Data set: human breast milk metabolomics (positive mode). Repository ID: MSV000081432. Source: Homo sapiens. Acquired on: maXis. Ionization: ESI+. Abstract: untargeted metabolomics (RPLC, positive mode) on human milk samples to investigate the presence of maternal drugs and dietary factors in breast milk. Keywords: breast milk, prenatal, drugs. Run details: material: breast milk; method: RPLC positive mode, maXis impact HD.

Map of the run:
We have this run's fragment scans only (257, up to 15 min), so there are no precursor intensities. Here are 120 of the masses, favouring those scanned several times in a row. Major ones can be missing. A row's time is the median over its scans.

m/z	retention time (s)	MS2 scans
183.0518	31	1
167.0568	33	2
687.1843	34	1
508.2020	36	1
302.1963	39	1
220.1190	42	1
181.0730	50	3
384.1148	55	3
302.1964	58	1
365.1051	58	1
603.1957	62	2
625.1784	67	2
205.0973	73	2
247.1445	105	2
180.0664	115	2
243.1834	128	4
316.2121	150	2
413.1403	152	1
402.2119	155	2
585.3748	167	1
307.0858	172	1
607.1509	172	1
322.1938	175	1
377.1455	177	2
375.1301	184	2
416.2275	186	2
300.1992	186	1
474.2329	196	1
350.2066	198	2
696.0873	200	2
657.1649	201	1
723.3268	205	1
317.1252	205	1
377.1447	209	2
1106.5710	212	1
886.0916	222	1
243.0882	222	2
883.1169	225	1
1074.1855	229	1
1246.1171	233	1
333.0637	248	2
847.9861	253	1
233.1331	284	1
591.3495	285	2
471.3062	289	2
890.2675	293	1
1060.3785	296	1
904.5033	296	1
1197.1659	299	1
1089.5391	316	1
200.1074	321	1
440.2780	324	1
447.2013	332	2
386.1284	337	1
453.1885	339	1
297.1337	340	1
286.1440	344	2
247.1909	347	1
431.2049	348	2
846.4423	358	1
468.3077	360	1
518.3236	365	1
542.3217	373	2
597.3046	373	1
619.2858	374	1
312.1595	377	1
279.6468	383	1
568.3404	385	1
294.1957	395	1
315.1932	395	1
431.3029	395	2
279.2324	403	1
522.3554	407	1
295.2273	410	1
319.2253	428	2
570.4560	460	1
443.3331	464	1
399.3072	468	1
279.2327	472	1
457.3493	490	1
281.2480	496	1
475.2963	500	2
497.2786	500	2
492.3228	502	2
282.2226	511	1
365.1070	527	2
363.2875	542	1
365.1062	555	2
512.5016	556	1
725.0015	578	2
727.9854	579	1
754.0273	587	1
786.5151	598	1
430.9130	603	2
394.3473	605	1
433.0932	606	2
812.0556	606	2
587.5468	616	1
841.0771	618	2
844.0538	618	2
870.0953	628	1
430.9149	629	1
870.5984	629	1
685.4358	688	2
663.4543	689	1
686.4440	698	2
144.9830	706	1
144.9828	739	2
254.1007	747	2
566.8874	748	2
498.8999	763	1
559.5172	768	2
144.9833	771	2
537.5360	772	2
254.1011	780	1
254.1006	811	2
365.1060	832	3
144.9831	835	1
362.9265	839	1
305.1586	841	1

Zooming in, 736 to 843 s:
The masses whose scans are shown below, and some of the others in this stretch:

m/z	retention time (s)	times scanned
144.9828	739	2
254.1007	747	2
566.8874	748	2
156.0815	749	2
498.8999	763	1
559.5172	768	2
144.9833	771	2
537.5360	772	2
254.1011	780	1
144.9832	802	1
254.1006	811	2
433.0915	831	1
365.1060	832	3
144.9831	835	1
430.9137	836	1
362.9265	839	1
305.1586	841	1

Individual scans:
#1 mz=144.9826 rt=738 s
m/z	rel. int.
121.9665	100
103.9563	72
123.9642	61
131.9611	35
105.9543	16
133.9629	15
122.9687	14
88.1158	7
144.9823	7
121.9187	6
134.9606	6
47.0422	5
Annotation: Reads as inorganic or metal-containing ion.

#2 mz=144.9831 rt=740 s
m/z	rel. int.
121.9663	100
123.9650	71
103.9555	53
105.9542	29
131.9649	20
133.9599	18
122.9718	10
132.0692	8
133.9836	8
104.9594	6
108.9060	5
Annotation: Reads as inorganic or metal-containing ion.

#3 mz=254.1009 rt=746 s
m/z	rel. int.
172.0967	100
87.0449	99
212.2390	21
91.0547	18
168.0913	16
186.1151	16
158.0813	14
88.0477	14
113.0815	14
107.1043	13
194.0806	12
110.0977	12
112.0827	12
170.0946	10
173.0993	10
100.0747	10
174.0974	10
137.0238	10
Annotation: Mass differences fit C2H4O2 to 194.0806. Tentatively 2-[acetyl(2-acetyloxyethyl)amino]ethyl acetate, CC(=O)OCCN(CCOC(C)=O)C(C)=O (C10H17NO5, [M+Na]+). This scan alone may not settle the call.
Chance of each structure for C10H17NO5 [M+Na]+:
- 2-[acetyl(2-acetyloxyethyl)amino]ethyl acetate, CC(=O)OCCN(CCOC(C)=O)C(C)=O, p=0.59
- other, p=0.41

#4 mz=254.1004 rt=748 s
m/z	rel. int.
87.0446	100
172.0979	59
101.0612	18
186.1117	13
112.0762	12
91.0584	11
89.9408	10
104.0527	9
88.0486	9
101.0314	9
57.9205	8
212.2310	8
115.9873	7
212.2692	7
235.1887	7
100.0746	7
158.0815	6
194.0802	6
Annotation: Tentatively 2-[acetyl(2-acetyloxyethyl)amino]ethyl acetate, CC(=O)OCCN(CCOC(C)=O)C(C)=O (C10H17NO5, [M+Na]+). This scan alone may not settle the call.
Chance of each structure for C10H17NO5 [M+Na]+:
- 2-[acetyl(2-acetyloxyethyl)amino]ethyl acetate, CC(=O)OCCN(CCOC(C)=O)C(C)=O, p=0.59
- other, p=0.41

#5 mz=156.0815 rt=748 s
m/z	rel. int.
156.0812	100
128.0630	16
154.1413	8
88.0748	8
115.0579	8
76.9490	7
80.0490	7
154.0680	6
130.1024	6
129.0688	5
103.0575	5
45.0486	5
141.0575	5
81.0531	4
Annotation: Tentative composition C11H10N+.

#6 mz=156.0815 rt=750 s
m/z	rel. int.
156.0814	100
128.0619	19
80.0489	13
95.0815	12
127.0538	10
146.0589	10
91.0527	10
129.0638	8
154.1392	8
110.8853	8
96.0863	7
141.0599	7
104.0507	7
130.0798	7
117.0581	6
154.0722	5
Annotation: Peaks explained: 127.0538 C10H7+, 104.0507 C7H6N+, 80.0489 C5H6N+. Tentative composition C11H10N+.

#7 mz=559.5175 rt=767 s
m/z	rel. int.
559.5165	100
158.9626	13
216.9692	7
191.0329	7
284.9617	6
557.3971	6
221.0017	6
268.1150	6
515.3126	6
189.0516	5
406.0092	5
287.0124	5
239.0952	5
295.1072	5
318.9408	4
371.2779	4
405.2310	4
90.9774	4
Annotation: Tentative composition C34H68N2NaO2+. This ion alone may not settle the call.

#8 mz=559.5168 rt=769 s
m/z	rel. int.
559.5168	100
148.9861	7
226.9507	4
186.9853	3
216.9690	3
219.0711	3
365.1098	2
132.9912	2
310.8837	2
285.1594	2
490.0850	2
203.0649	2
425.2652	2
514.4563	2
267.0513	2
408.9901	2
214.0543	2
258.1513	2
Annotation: Mass differences fit C2H7N to 514.4563. Tentative composition C34H68N2NaO2+. This ion alone may not settle the call.

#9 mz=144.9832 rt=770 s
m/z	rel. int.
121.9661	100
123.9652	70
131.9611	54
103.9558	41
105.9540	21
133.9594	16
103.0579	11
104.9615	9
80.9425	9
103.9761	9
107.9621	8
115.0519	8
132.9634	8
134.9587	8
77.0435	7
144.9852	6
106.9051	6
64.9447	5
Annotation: Reads as inorganic or metal-containing ion.

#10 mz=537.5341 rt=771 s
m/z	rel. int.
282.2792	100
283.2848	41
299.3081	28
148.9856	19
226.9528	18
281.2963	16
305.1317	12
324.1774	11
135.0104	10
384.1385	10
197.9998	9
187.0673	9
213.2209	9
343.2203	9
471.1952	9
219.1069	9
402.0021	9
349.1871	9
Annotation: Ion C34H69N2O2+, likely [M+H]+ of C34H68N2O2; structure open. This scan alone may not settle the call.
Chance of each structure for C34H68N2O2 [M+H]+:
- N-[2-(hexadecanoylamino)ethyl]hexadecanamide, CCCCCCCCCCCCCCCC(=O)NCCNC(=O)CCCCCCCCCCCCCCC, p=0.24
- 2-hexyl-N-[2-(2-hexyldecanoylamino)ethyl]decanamide, CCCCCCCCC(CCCCCC)C(=O)NCCNC(=O)C(CCCCCC)CCCCCCCC, p=0.03
- other, p=0.73

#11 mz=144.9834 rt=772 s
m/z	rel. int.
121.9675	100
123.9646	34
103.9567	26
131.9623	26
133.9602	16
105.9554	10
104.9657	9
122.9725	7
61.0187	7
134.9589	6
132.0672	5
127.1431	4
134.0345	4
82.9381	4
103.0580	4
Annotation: Reads as inorganic or metal-containing ion.

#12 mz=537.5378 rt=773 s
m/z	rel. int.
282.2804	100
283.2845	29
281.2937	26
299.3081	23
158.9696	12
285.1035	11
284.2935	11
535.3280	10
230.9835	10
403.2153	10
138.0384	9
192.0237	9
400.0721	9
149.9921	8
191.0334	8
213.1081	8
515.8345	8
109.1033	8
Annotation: Ion C34H69N2O2+, likely [M+H]+ of C34H68N2O2; structure open. This scan alone may not settle the call.
Chance of each structure for C34H68N2O2 [M+H]+:
- N-[2-(hexadecanoylamino)ethyl]hexadecanamide, CCCCCCCCCCCCCCCC(=O)NCCNC(=O)CCCCCCCCCCCCCCC, p=0.24
- 2-hexyl-N-[2-(2-hexyldecanoylamino)ethyl]decanamide, CCCCCCCCC(CCCCCC)C(=O)NCCNC(=O)C(CCCCCC)CCCCCCCC, p=0.03
- other, p=0.73

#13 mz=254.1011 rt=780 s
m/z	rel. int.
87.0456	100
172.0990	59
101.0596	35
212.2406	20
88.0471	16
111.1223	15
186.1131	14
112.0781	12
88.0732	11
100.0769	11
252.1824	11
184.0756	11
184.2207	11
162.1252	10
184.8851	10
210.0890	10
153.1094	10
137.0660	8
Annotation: Ion C10H17NNaO5+, likely [M+Na]+ of C10H17NO5; structure open. Likely class: Carboxylic acids and derivatives. This scan alone may not settle the call.
Chance of each structure for C10H17NO5 [M+Na]+:
- 2-[acetyl(2-acetyloxyethyl)amino]ethyl acetate, CC(=O)OCCN(CCOC(C)=O)C(C)=O, p=0.37
- other, p=0.63

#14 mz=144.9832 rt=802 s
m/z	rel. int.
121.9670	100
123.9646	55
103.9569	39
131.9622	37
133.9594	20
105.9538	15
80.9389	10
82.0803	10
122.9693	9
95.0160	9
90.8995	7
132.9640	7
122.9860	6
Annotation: Reads as inorganic or metal-containing ion.

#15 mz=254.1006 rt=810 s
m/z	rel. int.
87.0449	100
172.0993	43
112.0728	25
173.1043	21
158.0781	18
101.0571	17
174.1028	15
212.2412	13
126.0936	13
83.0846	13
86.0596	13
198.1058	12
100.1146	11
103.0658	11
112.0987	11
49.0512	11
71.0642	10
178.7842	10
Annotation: Ion C10H17NNaO5+, likely [M+Na]+ of C10H17NO5; structure open. Likely class: Carboxylic acids and derivatives. This scan alone may not settle the call.
Chance of each structure for C10H17NO5 [M+Na]+:
- 2-[acetyl(2-acetyloxyethyl)amino]ethyl acetate, CC(=O)OCCN(CCOC(C)=O)C(C)=O, p=0.37
- other, p=0.63

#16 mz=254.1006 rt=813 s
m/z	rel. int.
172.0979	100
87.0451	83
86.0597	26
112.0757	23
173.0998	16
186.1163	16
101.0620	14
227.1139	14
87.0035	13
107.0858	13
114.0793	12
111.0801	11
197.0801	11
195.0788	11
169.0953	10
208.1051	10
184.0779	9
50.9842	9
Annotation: Ion C10H17NNaO5+, likely [M+Na]+ of C10H17NO5; structure open. Likely class: Carboxylic acids and derivatives. This scan alone may not settle the call.
Chance of each structure for C10H17NO5 [M+Na]+:
- 2-[acetyl(2-acetyloxyethyl)amino]ethyl acetate, CC(=O)OCCN(CCOC(C)=O)C(C)=O, p=0.37
- other, p=0.63

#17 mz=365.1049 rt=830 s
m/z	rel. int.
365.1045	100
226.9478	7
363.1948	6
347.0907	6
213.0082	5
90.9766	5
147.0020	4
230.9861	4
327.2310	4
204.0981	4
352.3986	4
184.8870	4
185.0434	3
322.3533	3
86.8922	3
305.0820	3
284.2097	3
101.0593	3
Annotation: Mass differences fit C2H4O2 to 305.0820, C6H12O6 to 185.0434. Tentative composition C12H22NaO11+. This scan alone may not settle the call.

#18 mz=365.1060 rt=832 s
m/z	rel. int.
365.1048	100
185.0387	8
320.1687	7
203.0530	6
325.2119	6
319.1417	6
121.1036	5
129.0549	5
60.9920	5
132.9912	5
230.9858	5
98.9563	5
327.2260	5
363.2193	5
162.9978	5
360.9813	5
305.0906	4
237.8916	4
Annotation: Mass differences fit C6H10O5 to 203.0530. Tentative composition C12H22NaO11+. This scan alone may not settle the call.

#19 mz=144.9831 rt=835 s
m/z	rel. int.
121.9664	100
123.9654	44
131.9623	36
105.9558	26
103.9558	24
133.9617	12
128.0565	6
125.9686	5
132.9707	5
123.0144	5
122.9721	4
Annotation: Reads as inorganic or metal-containing ion.

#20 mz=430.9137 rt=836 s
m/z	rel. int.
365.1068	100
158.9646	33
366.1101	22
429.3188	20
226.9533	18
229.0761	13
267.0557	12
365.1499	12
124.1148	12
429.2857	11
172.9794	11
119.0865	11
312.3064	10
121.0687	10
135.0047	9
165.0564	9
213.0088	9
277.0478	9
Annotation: Low-mass fragments fit 119.0865 C9H11+.

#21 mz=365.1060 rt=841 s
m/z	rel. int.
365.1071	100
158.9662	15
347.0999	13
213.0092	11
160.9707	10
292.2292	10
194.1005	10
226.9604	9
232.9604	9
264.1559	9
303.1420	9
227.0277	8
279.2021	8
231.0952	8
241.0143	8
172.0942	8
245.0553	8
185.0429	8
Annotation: Mass differences fit C6H12O6 to 185.0429. Tentative composition C12H22NaO11+. This scan alone may not settle the call.

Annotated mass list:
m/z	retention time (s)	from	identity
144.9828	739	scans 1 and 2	probably an inorganic or metal-containing ion
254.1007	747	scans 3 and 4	tentatively 2-[acetyl(2-acetyloxyethyl)amino]ethyl acetate, C10H17NO5 [M+Na]+, usually a lab contaminant
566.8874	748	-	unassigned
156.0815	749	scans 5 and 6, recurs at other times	tentatively C11H10N+ (perhaps background, or a peak's tail)
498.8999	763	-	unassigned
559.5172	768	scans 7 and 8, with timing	probably [M+Na]+ of the molecule that gives 537.5360 (C34H68N2O2)
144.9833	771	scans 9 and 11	probably an inorganic or metal-containing ion
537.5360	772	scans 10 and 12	probably C34H68N2O2 [M+H]+
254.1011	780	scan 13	probably C10H17NO5 [M+Na]+
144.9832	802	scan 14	probably an inorganic or metal-containing ion
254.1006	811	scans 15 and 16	probably C10H17NO5 [M+Na]+
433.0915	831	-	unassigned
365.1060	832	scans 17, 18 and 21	tentatively C12H22NaO11+
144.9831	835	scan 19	probably an inorganic or metal-containing ion
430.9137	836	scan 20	unassigned
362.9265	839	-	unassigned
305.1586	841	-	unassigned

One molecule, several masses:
- At 772 s, 2 masses probably come from one molecule, C34H68N2O2: 537.5360 [M+H]+ and 559.5172 [M+Na]+.